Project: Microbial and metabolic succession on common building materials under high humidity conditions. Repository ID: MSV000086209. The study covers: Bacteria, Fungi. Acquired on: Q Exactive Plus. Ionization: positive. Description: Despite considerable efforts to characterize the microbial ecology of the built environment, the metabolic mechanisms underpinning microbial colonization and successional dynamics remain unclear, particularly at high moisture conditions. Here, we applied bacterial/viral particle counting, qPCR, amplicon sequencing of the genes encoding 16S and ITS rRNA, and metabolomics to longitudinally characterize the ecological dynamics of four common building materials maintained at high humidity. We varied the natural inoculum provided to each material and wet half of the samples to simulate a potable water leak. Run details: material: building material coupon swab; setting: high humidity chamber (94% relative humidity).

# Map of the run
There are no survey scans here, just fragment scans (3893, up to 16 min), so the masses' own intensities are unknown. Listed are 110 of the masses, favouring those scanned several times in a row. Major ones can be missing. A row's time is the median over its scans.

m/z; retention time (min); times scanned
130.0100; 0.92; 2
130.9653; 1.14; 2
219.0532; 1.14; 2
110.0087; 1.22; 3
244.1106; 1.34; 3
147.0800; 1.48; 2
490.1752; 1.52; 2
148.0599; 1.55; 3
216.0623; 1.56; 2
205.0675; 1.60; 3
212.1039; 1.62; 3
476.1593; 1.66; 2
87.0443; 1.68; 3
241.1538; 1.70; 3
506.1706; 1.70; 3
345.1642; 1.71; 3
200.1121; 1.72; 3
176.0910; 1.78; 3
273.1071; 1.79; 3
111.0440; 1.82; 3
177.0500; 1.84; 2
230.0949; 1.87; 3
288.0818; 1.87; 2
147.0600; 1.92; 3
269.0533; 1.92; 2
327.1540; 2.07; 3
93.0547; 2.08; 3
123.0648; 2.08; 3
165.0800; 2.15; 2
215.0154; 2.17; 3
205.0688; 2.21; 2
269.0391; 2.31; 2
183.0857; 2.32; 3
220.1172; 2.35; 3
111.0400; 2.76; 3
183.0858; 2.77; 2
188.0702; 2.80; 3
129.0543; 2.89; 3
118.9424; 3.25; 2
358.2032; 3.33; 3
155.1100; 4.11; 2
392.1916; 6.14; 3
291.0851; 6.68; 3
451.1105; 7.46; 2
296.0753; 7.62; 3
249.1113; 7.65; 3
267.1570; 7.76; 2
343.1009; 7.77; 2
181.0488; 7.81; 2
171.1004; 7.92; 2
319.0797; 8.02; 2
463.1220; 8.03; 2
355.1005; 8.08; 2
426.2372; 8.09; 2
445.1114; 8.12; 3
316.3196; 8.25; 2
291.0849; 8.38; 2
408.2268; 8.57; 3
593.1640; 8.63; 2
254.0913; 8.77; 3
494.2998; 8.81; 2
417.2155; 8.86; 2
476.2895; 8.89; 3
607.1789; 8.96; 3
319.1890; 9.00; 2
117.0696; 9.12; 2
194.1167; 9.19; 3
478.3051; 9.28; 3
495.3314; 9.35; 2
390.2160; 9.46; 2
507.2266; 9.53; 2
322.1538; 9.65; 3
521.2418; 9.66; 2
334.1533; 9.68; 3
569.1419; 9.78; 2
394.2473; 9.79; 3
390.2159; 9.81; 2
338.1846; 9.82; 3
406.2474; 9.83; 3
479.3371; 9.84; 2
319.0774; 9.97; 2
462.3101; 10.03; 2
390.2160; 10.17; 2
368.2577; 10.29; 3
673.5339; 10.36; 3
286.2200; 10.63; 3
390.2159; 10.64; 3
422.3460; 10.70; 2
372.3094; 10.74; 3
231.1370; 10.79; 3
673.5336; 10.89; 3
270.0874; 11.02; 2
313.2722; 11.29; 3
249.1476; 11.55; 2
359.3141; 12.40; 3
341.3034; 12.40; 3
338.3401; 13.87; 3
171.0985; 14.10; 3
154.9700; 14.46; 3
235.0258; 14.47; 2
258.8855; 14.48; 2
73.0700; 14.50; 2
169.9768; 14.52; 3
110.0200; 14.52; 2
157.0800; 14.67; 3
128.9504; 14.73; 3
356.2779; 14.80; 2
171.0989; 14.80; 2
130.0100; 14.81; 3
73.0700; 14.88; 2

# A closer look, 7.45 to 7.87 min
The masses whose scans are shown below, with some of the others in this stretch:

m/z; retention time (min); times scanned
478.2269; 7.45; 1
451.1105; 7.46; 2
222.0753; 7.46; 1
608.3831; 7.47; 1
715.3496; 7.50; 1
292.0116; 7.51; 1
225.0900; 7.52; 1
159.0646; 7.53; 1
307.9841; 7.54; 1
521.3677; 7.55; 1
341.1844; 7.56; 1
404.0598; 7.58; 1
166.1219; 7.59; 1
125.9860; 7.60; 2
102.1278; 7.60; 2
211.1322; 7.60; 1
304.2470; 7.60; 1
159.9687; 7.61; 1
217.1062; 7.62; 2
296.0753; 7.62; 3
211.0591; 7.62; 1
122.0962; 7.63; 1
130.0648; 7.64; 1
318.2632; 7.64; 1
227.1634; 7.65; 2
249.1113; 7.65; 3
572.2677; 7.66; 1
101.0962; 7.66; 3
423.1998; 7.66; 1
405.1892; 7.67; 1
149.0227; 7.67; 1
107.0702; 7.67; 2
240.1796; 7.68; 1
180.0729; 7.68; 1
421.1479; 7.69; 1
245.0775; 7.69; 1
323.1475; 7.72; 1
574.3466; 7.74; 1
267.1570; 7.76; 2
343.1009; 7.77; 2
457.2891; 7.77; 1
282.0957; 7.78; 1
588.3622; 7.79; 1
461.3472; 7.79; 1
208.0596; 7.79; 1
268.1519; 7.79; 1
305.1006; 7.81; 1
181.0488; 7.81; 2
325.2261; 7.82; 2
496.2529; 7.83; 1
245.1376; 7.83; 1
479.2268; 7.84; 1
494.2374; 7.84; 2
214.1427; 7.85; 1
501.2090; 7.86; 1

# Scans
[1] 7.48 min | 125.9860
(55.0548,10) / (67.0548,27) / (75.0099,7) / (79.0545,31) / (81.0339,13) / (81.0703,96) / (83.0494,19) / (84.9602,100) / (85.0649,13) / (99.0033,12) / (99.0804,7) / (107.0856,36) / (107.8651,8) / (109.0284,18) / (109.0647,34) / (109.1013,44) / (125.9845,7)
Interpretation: Not annotated.

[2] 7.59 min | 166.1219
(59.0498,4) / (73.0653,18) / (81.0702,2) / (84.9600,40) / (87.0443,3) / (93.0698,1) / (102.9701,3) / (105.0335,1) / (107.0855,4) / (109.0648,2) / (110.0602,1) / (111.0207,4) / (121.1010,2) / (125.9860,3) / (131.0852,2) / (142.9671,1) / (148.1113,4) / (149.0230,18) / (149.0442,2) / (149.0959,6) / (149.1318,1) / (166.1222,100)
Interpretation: Precursor loses NH3 to 149.0959, H2O to 148.1113. Assigned ions: 149.0959 C10H13O+, 73.0653 C4H9O+. Ion formula probably C10H16NO+.

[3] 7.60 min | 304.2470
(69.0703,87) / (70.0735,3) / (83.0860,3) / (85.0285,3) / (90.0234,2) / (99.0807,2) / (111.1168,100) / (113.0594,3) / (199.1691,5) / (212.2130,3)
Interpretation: Fragments: 199.1691 C12H23O2+, 111.1168 C8H15+, 69.0703 C5H9+. Ion formula C16H34NO4+; adduct and structure open. Estimated probability 1.00. Likely class: Carboxylic acids and derivatives.

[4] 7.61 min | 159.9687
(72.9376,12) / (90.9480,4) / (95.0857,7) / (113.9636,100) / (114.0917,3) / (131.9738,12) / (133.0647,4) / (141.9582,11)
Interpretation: Likely inorganic or metal-containing ion. Estimated probability 0.80.

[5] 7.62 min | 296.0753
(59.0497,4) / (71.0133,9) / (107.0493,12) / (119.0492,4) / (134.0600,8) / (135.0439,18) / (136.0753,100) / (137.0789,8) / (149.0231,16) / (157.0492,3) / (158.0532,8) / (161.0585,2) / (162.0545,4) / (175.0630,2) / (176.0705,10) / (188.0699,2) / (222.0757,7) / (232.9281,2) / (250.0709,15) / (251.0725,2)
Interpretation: Precursor loses CH2O2 to 250.0709. Peaks explained: 250.0709 C12H12NO5+, 149.0231 C8H5O3+, 136.0753 C8H10NO+, 135.0439 C8H7O2+. Tentatively O=C(O)C(Cc1ccc(O)cc1)NC(=O)C1OC1C(=O)O (C13H13NO7, [M+H]+). Estimated probability 0.53. Likely class: Carboxylic acids and derivatives.
Chance of each structure for C13H13NO7 [M+H]+: O=C(O)C(Cc1ccc(O)cc1)NC(=O)C1OC1C(=O)O (53%); not listed (47%)

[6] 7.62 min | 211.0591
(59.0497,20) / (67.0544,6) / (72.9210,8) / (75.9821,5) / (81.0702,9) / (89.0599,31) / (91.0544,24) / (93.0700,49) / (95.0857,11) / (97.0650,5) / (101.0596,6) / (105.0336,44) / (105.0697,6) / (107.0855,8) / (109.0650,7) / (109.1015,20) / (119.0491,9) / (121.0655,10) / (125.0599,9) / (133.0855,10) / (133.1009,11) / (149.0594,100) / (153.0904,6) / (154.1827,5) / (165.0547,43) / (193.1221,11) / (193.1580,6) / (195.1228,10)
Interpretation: Peaks explained: 165.0547 C9H9O3+, 149.0594 C9H9O2+, 105.0336 C7H5O+, 93.0700 C7H9+. Likely formula C10H10O5 ([M+H]+, ion C10H11O5+). Estimated probability 0.94.

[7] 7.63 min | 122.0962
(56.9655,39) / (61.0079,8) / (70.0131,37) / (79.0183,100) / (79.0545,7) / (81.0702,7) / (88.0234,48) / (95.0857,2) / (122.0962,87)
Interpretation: Ion formula C8H12N+; adduct and structure open. A better scan would help confirm this. Much of the strong signal is not assigned to this ion.

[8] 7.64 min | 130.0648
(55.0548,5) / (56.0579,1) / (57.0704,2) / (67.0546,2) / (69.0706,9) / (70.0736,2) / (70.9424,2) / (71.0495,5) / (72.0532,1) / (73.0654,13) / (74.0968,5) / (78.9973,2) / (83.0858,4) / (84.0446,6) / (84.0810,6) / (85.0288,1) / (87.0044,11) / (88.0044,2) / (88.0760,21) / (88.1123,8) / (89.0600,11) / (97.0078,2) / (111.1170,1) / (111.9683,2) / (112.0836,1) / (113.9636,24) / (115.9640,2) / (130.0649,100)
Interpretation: Ion formula probably C9H8N+. The call may need more than this one scan.

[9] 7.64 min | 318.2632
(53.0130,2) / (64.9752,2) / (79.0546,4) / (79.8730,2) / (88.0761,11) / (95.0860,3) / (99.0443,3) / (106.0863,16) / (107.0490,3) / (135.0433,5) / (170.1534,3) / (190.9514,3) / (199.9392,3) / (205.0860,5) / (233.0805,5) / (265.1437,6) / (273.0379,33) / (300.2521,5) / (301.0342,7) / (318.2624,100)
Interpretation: Precursor loses H2O to 300.2521. Ion formula probably C17H36NO4+. A better scan would help confirm this.

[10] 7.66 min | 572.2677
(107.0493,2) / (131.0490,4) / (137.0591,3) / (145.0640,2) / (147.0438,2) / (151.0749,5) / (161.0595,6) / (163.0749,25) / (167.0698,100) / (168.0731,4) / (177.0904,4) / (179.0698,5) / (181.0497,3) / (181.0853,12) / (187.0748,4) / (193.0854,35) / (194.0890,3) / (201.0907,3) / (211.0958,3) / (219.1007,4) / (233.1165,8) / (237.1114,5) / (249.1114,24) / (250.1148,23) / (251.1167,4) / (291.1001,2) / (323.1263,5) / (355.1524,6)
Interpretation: Peaks explained: 249.1114 C14H17O4+, 193.0854 C11H13O3+, 167.0698 C9H11O3+, 163.0749 C10H11O2+. Tentatively Ssioriside, COc1cc(CC(CO)C(COC2OCC(O)C(O)C2O)Cc2cc(OC)c(O)c(OC)c2)cc(OC)c1O or a related isomer (C27H38O12, [M+NH4]+). Estimated probability 0.67. Likely class: Lignan glycosides.

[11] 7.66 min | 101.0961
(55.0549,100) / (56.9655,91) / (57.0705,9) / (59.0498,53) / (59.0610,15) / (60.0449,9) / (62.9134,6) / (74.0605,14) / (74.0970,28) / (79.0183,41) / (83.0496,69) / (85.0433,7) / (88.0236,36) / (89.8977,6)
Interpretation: Precursor loses C3H6 to 59.0498, C2H6O to 55.0549. Ion formula probably C6H13O+. A better scan would help confirm this.

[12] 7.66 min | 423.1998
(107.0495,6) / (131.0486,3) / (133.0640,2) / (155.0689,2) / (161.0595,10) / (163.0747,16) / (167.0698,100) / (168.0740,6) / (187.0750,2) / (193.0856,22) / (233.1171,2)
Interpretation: Fragments: 193.0856 C11H13O3+, 167.0698 C9H11O3+, 163.0747 C10H11O2+. Tentatively 5,5'-Dimethoxysecoisolariciresinol, COc1cc(CC(CO)C(CO)Cc2cc(OC)c(O)c(OC)c2)cc(OC)c1O (C22H30O8, [M+H]+). Estimated probability 0.54. Likely class: Dibenzylbutane lignans.
Chance of each structure for C22H30O8 [M+H]+: 5,5'-Dimethoxysecoisolariciresinol, COc1cc(CC(CO)C(CO)Cc2cc(OC)c(O)c(OC)c2)cc(OC)c1O (54%); COc1cc(CC(O)C(O)CC(O)CCc2cc(OC)c(O)c(OC)c2)ccc1O (4%); not listed (42%)

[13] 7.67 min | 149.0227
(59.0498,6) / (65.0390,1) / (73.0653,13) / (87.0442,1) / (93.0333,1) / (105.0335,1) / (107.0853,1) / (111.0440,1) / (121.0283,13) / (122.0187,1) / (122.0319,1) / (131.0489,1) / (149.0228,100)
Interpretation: Precursor loses CO to 121.0283. Ion formula C8H5O3+; adduct and structure open. A better scan would help confirm this.

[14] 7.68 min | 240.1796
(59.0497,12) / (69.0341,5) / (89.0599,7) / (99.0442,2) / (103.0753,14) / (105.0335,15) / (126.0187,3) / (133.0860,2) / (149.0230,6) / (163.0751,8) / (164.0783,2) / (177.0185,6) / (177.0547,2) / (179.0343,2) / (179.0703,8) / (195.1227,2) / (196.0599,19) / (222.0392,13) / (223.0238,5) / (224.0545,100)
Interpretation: Fragment formulas: 103.0753 C5H11O2+, 89.0599 C4H9O2+, 69.0341 C4H5O+, 59.0497 C3H7O+. Ion formula C10H26NO5+; adduct and structure open. Much of the strong signal is not assigned to this ion.

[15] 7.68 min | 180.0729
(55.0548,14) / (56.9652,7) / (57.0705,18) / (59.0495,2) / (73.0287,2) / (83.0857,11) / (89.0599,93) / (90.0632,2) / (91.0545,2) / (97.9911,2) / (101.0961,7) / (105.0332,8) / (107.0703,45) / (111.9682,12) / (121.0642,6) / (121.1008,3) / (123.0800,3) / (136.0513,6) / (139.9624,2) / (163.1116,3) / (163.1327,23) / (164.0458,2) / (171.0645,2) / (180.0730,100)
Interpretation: By mass alone: 107.0703 C4H11O3+, 89.0599 C4H9O2+.

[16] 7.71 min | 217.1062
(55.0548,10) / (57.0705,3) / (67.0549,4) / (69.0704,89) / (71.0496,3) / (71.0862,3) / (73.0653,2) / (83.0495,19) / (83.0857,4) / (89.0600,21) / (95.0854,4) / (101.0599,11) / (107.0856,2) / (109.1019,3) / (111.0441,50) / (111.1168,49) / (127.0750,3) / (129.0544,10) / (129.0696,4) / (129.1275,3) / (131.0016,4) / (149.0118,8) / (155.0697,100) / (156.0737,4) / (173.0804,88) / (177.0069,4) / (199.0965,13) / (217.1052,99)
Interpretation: Precursor loses H2O to 199.0965, C6H10O5 to 55.0548. Ranked ion formulas (unconfirmed): C10H17O5+, score 0.86; C9H14N4NaO+, score 0.13. Under C10H17O5+: assigned product ions: 155.0697 C8H11O3+, 69.0704 C5H9+. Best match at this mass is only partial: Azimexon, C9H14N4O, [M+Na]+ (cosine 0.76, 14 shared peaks).

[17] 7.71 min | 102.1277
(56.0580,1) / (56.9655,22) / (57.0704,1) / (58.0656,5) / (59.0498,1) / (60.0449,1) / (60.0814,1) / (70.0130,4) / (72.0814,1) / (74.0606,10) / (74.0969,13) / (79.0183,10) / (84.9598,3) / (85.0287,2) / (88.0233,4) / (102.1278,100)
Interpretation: Precursor loses C2H4 to 74.0969. Assigned product ions: 74.0969 C4H12N+, 72.0814 C4H10N+, 58.0656 C3H8N+, 57.0704 C4H9+. Ion formula probably C6H16N+.

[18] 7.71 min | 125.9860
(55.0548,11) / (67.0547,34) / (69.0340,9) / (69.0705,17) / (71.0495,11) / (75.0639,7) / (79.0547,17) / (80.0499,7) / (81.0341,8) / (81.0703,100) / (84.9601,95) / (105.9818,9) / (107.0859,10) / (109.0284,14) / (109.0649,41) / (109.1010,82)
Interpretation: Likely calcium adduct ion: CaC3H4NO2+. A better scan would help confirm this. Estimated probability 0.77.

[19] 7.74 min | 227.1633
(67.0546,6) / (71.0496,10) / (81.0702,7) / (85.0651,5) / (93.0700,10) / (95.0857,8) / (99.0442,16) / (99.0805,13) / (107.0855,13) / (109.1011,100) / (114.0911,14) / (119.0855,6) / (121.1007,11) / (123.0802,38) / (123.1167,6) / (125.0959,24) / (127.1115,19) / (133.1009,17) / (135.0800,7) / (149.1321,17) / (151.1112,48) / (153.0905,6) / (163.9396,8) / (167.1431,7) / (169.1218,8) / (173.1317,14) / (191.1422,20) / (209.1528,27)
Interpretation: Precursor loses H2O to 209.1528, 2 H2O to 191.1422, 3 H2O to 173.1317. Peaks explained: 151.1112 C10H15O+, 123.0802 C8H11O+, 109.1011 C8H13+. Likely formula C13H22O3 ([M+H]+, ion C13H23O3+). Estimated probability 0.89.
Chance of each structure for C13H22O3 [M+H]+: 6,6-dimethyl-2,5,10-undecanetrione, CC(=O)CCCC(C)(C)C(=O)CCC(C)=O (19%); not listed (81%)

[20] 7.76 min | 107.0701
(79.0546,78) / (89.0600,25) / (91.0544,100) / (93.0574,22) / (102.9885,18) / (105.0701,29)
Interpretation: Precursor loses H2O to 89.0600. Ion formula C4H11O3+; adduct and structure open. Much of the strong signal is not assigned to this ion.

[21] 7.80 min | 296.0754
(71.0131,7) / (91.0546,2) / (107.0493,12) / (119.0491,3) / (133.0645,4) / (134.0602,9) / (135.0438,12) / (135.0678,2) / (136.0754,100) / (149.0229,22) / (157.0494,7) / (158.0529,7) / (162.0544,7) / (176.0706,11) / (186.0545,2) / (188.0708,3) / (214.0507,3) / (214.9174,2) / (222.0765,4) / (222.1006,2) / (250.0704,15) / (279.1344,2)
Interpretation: Precursor loses CH2O2 to 250.0704. Fragments: 250.0704 C12H12NO5+, 149.0229 C8H5O3+, 136.0754 C8H10NO+. Tentatively O=C(O)C(Cc1ccc(O)cc1)NC(=O)C1OC1C(=O)O (C13H13NO7, [M+H]+). Estimated probability 0.52. Likely class: Carboxylic acids and derivatives.
Chance of each structure for C13H13NO7 [M+H]+: O=C(O)C(Cc1ccc(O)cc1)NC(=O)C1OC1C(=O)O (52%); not listed (48%)

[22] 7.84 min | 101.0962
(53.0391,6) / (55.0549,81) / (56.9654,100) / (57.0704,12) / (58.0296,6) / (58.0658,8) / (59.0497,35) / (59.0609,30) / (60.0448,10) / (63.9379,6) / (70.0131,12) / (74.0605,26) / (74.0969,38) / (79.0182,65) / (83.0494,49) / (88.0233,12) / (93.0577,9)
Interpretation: Precursor loses C3H6 to 59.0497, C2H6O to 55.0549. Ion formula probably C6H13O+. A better scan would help confirm this. Much of the strong signal is not assigned to this ion.

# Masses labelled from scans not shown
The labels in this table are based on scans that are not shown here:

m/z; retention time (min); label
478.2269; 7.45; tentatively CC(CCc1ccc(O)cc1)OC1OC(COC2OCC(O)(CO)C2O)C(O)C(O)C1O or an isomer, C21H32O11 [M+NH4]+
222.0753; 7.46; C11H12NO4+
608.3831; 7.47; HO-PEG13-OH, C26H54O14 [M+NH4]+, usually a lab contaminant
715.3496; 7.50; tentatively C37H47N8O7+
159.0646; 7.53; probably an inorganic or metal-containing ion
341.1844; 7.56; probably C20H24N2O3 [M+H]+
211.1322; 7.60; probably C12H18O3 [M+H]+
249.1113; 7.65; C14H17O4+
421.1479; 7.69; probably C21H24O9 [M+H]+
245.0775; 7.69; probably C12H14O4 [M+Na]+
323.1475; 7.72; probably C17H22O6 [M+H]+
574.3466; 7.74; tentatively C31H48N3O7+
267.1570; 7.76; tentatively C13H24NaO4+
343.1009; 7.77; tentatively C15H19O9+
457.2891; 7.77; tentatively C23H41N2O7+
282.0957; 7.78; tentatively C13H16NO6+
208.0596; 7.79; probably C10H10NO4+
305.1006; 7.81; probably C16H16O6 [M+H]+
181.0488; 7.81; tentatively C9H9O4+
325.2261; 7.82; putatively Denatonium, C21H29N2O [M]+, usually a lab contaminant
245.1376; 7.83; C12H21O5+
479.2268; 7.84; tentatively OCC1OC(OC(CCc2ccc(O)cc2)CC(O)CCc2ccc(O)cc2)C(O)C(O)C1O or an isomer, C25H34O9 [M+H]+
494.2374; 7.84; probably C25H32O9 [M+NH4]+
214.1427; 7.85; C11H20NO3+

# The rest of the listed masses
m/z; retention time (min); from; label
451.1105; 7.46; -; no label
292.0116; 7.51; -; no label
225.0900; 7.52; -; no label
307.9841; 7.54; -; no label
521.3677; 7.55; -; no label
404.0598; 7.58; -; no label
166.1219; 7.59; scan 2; tentatively C10H16NO+
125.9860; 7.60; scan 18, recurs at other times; probably a calcium adduct ion (perhaps background, or a peak's tail)
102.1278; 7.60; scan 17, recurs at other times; tentatively C6H16N+ (perhaps background, or a peak's tail)
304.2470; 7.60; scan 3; C16H34NO4+
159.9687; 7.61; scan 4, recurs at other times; probably an inorganic or metal-containing ion (perhaps background, or a peak's tail)
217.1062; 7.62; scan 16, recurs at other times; no label (perhaps background, or a peak's tail)
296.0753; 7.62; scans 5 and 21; tentatively O=C(O)C(Cc1ccc(O)cc1)NC(=O)C1OC1C(=O)O, C13H13NO7 [M+H]+
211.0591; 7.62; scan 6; probably C10H10O5 [M+H]+
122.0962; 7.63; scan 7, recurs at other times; probably C8H12N+ (the spectrum may be mixed) (perhaps background, or a peak's tail)
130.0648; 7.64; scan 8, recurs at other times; tentatively C9H8N+ (perhaps background, or a peak's tail)
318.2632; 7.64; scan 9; tentatively C17H36NO4+
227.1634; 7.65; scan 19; probably C13H22O3 [M+H]+
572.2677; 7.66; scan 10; tentatively Ssioriside or an isomer, C27H38O12 [M+NH4]+
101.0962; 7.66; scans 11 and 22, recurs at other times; tentatively C6H13O+ (perhaps background, or a peak's tail)
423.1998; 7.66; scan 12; tentatively 5,5'-Dimethoxysecoisolariciresinol, C22H30O8 [M+H]+
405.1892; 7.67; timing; probably [M+H-H2O]+ of the molecule that gives 423.1998 (tentatively 5,5'-Dimethoxysecoisolariciresinol)
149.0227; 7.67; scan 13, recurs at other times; probably C8H5O3+ (perhaps background, or a peak's tail)
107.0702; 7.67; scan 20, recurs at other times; probably C4H11O3+ (the spectrum may be mixed) (perhaps background, or a peak's tail)
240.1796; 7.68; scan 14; probably C10H26NO5+ (the spectrum may be mixed)
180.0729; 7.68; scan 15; no label
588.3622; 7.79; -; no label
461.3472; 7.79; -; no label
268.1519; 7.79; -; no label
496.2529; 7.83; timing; probably [M+NH4]+ of the molecule that gives 479.2268 (C25H34O9)
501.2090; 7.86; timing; probably [M+Na]+ of the molecule that gives 479.2268 (C25H34O9)

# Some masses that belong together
- At 7.66 min, 2 masses probably come from one molecule, tentatively 5,5'-Dimethoxysecoisolariciresinol (C22H30O8): 423.1998 [M+H]+ and 405.1892 [M+H-H2O]+.
- At 7.84 min, 3 masses probably come from one molecule, tentatively OCC1OC(OC(CCc2ccc(O)cc2)CC(O)CCc2ccc(O)cc2)C(O)C(O)C1O or an isomer (C25H34O9): 479.2268 [M+H]+, 501.2090 [M+Na]+ and 496.2529 [M+NH4]+.